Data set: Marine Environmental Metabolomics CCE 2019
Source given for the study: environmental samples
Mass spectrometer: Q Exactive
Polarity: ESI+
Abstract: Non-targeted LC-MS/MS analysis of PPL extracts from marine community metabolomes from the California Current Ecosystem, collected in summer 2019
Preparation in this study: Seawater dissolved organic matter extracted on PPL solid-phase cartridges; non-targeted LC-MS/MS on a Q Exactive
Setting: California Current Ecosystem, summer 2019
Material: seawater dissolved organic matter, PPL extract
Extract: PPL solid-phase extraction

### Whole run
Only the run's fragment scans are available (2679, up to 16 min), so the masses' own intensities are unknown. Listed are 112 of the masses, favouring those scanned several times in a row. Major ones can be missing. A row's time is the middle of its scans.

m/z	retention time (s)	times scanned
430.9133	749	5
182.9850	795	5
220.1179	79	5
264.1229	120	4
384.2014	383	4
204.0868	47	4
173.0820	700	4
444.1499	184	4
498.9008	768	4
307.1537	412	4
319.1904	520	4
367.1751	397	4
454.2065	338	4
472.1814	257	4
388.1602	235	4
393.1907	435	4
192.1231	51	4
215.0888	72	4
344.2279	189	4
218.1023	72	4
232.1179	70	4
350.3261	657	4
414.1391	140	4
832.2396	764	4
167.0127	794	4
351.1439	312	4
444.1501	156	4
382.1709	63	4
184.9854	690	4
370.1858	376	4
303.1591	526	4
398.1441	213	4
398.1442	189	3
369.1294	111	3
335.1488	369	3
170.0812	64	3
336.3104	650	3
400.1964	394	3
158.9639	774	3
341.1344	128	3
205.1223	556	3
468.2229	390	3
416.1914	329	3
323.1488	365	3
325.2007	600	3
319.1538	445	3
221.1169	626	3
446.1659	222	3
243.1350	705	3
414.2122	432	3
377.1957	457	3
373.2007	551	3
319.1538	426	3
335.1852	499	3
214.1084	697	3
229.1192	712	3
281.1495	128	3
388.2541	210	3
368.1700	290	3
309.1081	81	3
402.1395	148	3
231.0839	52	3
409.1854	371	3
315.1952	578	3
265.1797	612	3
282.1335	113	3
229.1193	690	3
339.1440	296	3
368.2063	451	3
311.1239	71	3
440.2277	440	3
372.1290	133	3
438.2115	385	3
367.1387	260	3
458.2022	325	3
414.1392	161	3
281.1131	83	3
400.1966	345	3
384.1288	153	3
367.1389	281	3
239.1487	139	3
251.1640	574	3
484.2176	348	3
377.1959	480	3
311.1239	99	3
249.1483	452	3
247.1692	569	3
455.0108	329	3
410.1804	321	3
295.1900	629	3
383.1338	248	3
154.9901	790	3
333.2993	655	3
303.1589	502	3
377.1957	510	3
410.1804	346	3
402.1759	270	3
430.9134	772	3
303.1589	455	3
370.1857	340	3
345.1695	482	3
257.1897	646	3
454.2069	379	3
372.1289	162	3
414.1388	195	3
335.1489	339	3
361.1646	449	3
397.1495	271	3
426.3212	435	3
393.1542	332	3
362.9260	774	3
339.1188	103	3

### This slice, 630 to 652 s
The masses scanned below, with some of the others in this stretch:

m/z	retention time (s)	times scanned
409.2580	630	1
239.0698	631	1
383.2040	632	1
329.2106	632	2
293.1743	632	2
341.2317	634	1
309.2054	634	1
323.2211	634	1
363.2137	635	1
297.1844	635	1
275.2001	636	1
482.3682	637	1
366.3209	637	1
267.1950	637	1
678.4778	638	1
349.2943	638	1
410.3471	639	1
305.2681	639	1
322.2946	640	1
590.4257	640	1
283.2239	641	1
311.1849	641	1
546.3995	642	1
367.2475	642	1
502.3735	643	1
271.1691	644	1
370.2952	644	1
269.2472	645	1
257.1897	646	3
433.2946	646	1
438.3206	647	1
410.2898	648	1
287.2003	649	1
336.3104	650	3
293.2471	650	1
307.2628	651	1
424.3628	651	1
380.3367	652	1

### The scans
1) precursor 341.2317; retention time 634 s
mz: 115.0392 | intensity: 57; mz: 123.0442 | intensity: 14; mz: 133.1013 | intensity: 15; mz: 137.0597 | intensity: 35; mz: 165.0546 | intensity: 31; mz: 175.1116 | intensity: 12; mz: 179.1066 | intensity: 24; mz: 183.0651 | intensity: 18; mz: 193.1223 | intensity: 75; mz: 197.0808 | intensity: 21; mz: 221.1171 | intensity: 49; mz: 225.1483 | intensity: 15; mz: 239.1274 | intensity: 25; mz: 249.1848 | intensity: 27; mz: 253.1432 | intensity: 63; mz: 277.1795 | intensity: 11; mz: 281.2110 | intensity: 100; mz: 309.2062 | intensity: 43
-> Ion C19H33O5+, likely [M+H]+ of C19H32O5; structure open.
Peak assignments: 115.0392 C5H7O3+; 123.0442 C7H7O2+; 137.0597 C8H9O2+; 165.0546 C9H9O3+; 175.1116 C12H15O+; 179.1066 C11H15O2+; 183.0651 C9H11O4+; 193.1223 C12H17O2+; 197.0808 C10H13O4+; 225.1483 C13H21O3+; 239.1274 C13H19O4+; 249.1848 C16H25O2+; 253.1432 C14H21O4+; 281.2110 C17H29O3+; 309.2062 C18H29O4+

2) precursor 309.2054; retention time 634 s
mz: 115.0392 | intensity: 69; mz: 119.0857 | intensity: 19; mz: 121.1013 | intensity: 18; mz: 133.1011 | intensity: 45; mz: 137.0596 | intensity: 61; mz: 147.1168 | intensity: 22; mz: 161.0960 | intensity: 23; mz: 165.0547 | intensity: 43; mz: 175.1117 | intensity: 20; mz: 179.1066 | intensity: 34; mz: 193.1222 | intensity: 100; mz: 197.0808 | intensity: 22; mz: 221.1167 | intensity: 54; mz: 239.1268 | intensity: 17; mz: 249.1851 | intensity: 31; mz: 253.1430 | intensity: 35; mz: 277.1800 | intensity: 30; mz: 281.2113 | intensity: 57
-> Ion formula C18H29O4+; adduct and structure open.
Peak assignments: 115.0392 C5H7O3+; 119.0857 C9H11+; 137.0596 C8H9O2+; 147.1168 C11H15+; 165.0547 C9H9O3+; 175.1117 C12H15O+; 179.1066 C11H15O2+; 193.1222 C12H17O2+; 197.0808 C10H13O4+; 249.1851 C16H25O2+; 277.1800 C17H25O3+; 281.2113 C17H29O3+

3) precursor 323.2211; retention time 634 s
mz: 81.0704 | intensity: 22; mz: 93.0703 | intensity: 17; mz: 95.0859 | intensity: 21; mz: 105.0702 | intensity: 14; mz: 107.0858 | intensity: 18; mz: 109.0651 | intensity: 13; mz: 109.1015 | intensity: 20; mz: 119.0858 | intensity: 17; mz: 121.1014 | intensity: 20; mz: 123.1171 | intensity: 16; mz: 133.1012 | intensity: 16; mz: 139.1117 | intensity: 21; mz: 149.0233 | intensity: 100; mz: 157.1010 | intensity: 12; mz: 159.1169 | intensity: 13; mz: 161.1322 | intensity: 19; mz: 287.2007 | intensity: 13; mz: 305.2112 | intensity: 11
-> Ion C19H31O4+, likely [M+H]+ of C19H30O4; structure open.
Peak assignments: 81.0704 C6H9+; 93.0703 C7H9+; 95.0859 C7H11+; 105.0702 C8H9+; 107.0858 C8H11+; 109.0651 C7H9O+; 109.1015 C8H13+; 119.0858 C9H11+; 123.1171 C9H15+; 139.1117 C9H15O+; 149.0233 C8H5O3+; 161.1322 C12H17+; 287.2007 C19H27O2+; 305.2112 C19H29O3+

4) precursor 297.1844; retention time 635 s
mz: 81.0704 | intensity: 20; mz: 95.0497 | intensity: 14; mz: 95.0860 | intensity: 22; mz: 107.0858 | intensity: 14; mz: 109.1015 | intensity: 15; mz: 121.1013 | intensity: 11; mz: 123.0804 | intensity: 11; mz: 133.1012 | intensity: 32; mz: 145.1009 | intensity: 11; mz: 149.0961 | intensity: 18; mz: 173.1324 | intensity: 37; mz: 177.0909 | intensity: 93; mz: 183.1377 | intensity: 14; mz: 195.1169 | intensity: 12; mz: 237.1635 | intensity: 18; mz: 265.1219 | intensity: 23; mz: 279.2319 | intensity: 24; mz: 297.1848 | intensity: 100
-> Ion formula C20H25O2+; adduct and structure open.
Peak assignments: 81.0704 C6H9+; 95.0497 C6H7O+; 95.0860 C7H11+; 107.0858 C8H11+; 109.1015 C8H13+; 123.0804 C8H11O+; 149.0961 C10H13O+; 173.1324 C13H17+; 177.0909 C11H13O2+; 183.1377 C11H19O2+; 195.1169 C15H15+; 237.1635 C18H21+; 297.1848 C20H25O2+ (precursor)

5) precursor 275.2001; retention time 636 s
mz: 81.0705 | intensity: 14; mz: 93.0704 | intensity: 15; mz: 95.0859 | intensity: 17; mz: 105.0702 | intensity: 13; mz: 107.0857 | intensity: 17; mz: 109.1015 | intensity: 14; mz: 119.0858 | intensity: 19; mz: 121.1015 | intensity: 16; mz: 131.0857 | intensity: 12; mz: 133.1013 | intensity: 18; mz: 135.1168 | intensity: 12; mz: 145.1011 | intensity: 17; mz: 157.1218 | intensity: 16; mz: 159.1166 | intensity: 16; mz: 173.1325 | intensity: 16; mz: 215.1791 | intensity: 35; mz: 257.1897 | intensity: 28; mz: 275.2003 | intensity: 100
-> Ion formula C18H27O2+; adduct and structure open.
Peak assignments: 81.0705 C6H9+; 93.0704 C7H9+; 95.0859 C7H11+; 105.0702 C8H9+; 107.0857 C8H11+; 109.1015 C8H13+; 119.0858 C9H11+; 131.0857 C10H11+; 135.1168 C10H15+; 157.1218 C9H17O2+; 173.1325 C13H17+; 215.1791 C16H23+; 257.1897 C18H25O+; 275.2003 C18H27O2+ (precursor)

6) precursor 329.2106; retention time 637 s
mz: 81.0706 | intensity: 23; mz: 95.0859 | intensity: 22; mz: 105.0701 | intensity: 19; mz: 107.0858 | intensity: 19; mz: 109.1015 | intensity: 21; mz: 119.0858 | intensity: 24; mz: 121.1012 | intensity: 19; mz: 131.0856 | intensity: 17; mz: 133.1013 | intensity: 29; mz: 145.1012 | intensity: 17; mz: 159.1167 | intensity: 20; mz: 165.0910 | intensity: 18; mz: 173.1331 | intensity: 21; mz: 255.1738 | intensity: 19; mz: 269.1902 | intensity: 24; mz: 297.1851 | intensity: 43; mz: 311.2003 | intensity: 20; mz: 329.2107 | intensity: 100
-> Ion formula C21H29O3+; adduct and structure open.
Peak assignments: 81.0706 C6H9+; 95.0859 C7H11+; 105.0701 C8H9+; 107.0858 C8H11+; 109.1015 C8H13+; 119.0858 C9H11+; 131.0856 C10H11+; 165.0910 C10H13O2+; 173.1331 C13H17+; 269.1902 C19H25O+; 297.1851 C20H25O2+; 311.2003 C21H27O2+; 329.2107 C21H29O3+ (precursor)

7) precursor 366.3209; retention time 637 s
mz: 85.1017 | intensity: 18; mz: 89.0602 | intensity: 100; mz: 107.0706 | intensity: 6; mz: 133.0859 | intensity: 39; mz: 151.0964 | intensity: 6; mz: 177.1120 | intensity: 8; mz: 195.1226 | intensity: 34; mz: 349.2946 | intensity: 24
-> Ion C19H44NO5+, likely [M+NH4]+ of C19H40O5; structure open. Likely class: Organooxygen compounds.
Structure candidates for C19H40O5 [M+NH4]+, most likely first: 2-[2-[2-(2-undecoxyethoxy)ethoxy]ethoxy]ethanol, CCCCCCCCCCCOCCOCCOCCOCCO (0.49); none of these (0.51)
Peak assignments: 85.1017 C6H13+; 107.0706 C4H11O3+; 151.0964 C6H15O4+; 195.1226 C8H19O5+; 349.2946 C19H41O5+

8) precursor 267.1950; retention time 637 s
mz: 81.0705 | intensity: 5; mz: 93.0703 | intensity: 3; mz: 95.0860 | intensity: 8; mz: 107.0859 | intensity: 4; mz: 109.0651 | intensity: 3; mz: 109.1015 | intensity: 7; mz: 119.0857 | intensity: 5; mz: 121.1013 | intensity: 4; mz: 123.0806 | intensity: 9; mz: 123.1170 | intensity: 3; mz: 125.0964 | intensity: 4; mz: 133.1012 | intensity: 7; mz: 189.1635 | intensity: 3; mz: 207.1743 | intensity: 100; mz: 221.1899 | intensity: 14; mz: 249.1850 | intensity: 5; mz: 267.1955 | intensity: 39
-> Ion formula C16H27O3+; adduct and structure open.
Peak assignments: 81.0705 C6H9+; 95.0860 C7H11+; 107.0859 C8H11+; 109.1015 C8H13+; 119.0857 C9H11+; 123.0806 C8H11O+; 125.0964 C8H13O+; 207.1743 C14H23O+; 221.1899 C15H25O+; 249.1850 C16H25O2+; 267.1955 C16H27O3+ (precursor)

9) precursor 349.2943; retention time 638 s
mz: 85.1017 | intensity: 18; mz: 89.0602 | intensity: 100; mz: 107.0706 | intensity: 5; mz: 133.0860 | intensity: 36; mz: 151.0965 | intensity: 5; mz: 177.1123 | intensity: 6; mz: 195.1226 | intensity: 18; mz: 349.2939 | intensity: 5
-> Comes out with scan 7, and together they fit one molecule, C19H40O5, as [M+NH4]+ there and [M+H]+ here. So this ion is probably C19H41O5+.
Peak assignments: 85.1017 C6H13+; 107.0706 C4H11O3+; 151.0965 C6H15O4+; 195.1226 C8H19O5+; 349.2939 C19H41O5+ (precursor)

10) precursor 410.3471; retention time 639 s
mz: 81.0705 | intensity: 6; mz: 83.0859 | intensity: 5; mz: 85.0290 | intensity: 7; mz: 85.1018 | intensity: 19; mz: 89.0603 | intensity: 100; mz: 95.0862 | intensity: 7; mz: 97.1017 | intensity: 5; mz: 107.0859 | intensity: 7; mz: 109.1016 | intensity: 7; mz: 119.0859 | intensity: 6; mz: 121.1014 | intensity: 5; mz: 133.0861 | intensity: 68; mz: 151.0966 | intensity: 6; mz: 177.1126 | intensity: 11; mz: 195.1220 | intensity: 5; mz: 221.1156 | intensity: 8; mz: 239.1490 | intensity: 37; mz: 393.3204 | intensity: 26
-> Ion C21H48NO6+, likely [M+NH4]+ of C21H44O6; structure open. Likely class: Organooxygen compounds.
Structure candidates for C21H44O6 [M+NH4]+, most likely first: 2-[2-[2-[2-(2-undecoxyethoxy)ethoxy]ethoxy]ethoxy]ethanol, CCCCCCCCCCCOCCOCCOCCOCCOCCO (0.22); CCCCCCCCCC(C)OCCOCCOCCOCCOCCO (0.13); none of these (0.65)
Peak assignments: 81.0705 C6H9+; 83.0859 C6H11+; 85.0290 C4H5O2+; 85.1018 C6H13+; 95.0862 C7H11+; 97.1017 C7H13+; 107.0859 C8H11+; 109.1016 C8H13+; 119.0859 C9H11+; 151.0966 C6H15O4+; 239.1490 C10H23O6+

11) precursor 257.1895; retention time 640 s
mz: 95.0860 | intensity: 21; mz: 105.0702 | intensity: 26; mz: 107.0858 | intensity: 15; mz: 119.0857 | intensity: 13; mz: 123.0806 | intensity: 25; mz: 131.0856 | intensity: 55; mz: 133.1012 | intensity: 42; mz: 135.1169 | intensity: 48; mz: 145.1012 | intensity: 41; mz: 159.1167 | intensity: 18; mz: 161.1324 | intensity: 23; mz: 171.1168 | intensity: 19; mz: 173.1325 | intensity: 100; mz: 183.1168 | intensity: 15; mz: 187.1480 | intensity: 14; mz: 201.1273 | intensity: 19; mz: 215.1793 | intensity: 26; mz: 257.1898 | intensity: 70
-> Ion formula C18H25O+; adduct and structure open.
Peak assignments: 95.0860 C7H11+; 105.0702 C8H9+; 107.0858 C8H11+; 119.0857 C9H11+; 123.0806 C8H11O+; 131.0856 C10H11+; 135.1169 C10H15+; 161.1324 C12H17+; 171.1168 C13H15+; 173.1325 C13H17+; 183.1168 C14H15+; 187.1480 C14H19+; 201.1273 C14H17O+; 215.1793 C16H23+; 257.1898 C18H25O+ (precursor)

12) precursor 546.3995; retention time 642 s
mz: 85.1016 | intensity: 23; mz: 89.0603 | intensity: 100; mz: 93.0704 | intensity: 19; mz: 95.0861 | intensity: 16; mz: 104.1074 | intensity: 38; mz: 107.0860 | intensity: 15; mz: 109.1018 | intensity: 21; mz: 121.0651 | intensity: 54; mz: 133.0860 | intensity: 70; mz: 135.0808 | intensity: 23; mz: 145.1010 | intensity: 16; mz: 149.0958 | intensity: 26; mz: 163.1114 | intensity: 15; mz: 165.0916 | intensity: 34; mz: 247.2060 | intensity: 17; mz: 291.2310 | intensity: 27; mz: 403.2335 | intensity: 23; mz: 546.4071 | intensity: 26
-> Ion formula C29H56NO8+; adduct and structure open.
Peak assignments: 85.1016 C6H13+; 93.0704 C7H9+; 95.0861 C7H11+; 107.0860 C8H11+; 109.1018 C8H13+; 121.0651 C8H9O+; 135.0808 C9H11O+; 149.0958 C10H13O+; 163.1114 C11H15O+; 165.0916 C10H13O2+; 247.2060 C17H27O+; 403.2335 C20H35O8+; 546.4071 C29H56NO8+ (precursor)

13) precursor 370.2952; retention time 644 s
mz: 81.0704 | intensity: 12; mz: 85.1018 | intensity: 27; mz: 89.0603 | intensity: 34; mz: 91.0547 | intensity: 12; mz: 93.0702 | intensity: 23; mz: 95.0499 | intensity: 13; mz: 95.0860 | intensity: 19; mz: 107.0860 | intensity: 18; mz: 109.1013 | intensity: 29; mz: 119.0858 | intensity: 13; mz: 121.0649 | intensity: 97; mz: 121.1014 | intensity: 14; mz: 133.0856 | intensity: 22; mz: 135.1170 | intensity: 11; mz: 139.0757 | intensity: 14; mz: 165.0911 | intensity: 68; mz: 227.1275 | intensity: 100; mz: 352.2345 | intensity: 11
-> Ion C21H40NO4+, likely [M+NH4]+ of C21H36O4; structure open. Likely class: Phenol ethers.
Structure candidates for C21H36O4 [M+NH4]+, most likely first: CCCCCCC(C)(C)c1ccc(OCCOCCOCCO)cc1 (0.29); none of these (0.71)
Peak assignments: 81.0704 C6H9+; 85.1018 C6H13+; 91.0547 C7H7+; 93.0702 C7H9+; 95.0499 C6H7O+; 95.0860 C7H11+; 107.0860 C8H11+; 109.1013 C8H13+; 119.0858 C9H11+; 121.0649 C8H9O+; 135.1170 C10H15+; 139.0757 C8H11O2+; 165.0911 C10H13O2+; 227.1275 C12H19O4+

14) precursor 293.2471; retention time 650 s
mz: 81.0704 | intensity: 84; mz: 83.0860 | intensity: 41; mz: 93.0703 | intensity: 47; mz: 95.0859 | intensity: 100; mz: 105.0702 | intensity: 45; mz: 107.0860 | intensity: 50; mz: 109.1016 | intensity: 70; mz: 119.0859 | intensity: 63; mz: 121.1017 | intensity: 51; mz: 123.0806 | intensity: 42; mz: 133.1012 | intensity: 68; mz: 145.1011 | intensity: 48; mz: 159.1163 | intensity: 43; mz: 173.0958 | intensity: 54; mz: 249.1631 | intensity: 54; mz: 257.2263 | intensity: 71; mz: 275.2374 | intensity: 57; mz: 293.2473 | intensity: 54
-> Ion C19H33O2+, likely [M+H]+ of C19H32O2; structure open.
Peak assignments: 81.0704 C6H9+; 83.0860 C6H11+; 93.0703 C7H9+; 95.0859 C7H11+; 105.0702 C8H9+; 107.0860 C8H11+; 109.1016 C8H13+; 119.0859 C9H11+; 123.0806 C8H11O+; 257.2263 C19H29+; 275.2374 C19H31O+; 293.2473 C19H33O2+ (precursor)

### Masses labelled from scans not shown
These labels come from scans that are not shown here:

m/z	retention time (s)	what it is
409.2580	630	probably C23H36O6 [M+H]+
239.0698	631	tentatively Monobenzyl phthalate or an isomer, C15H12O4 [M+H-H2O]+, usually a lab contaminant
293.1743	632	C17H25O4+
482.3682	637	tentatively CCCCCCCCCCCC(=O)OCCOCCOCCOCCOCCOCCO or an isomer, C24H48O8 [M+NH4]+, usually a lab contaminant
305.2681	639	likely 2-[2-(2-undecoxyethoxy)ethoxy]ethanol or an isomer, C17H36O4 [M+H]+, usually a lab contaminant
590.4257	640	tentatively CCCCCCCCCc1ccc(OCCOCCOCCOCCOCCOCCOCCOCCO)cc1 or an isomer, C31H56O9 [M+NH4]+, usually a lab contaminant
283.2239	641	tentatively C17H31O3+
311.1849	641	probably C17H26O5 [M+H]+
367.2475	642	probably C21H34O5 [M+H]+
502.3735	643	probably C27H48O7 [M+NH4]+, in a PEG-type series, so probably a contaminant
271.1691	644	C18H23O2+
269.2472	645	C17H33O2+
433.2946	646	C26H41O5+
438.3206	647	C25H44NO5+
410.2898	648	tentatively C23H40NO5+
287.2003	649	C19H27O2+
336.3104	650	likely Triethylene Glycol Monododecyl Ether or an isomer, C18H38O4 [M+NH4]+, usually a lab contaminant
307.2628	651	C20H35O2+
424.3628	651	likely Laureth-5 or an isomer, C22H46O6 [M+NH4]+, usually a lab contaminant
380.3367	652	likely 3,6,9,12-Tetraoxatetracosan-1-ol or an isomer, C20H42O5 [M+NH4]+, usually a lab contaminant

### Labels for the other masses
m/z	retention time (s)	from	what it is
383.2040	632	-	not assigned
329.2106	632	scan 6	C21H29O3+
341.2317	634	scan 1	probably C19H32O5 [M+H]+
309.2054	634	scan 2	C18H29O4+
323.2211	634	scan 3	probably C19H30O4 [M+H]+
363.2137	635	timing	probably [M+Na]+ of the molecule that gives 341.2317 (C19H32O5)
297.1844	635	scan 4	C20H25O2+
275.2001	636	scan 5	C18H27O2+
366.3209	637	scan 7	probably C19H40O5 [M+NH4]+
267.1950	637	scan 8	C16H27O3+
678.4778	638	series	likely an ethoxylated polymer, in a series 44.026 Da apart in neutral mass
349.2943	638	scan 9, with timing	probably [M+H]+ of the molecule that gives 366.3209 (C19H40O5)
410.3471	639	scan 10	probably C21H44O6 [M+NH4]+
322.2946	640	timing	probably [M+NH4]+ of the molecule that gives 305.2681 (likely 2-[2-(2-undecoxyethoxy)ethoxy]ethanol or an isomer), usually a lab contaminant
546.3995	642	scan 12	C29H56NO8+, in a PEG-type series, so probably a contaminant
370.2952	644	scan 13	probably C21H36O4 [M+NH4]+, in a PEG-type series, so probably a contaminant
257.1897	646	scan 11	C18H25O+
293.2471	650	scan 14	probably C19H32O2 [M+H]+

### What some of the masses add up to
- At 634 s, 2 masses probably come from one molecule, C19H32O5: 341.2317 [M+H]+ and 363.2137 [M+Na]+.
- At 637 s, 2 masses probably come from one molecule, C19H40O5: 366.3209 [M+NH4]+ and 349.2943 [M+H]+.
- At 639 s, 2 masses probably come from one molecule, likely 2-[2-(2-undecoxyethoxy)ethoxy]ethanol or an isomer (C17H36O4), usually a lab contaminant: 305.2681 [M+H]+ and 322.2946 [M+NH4]+.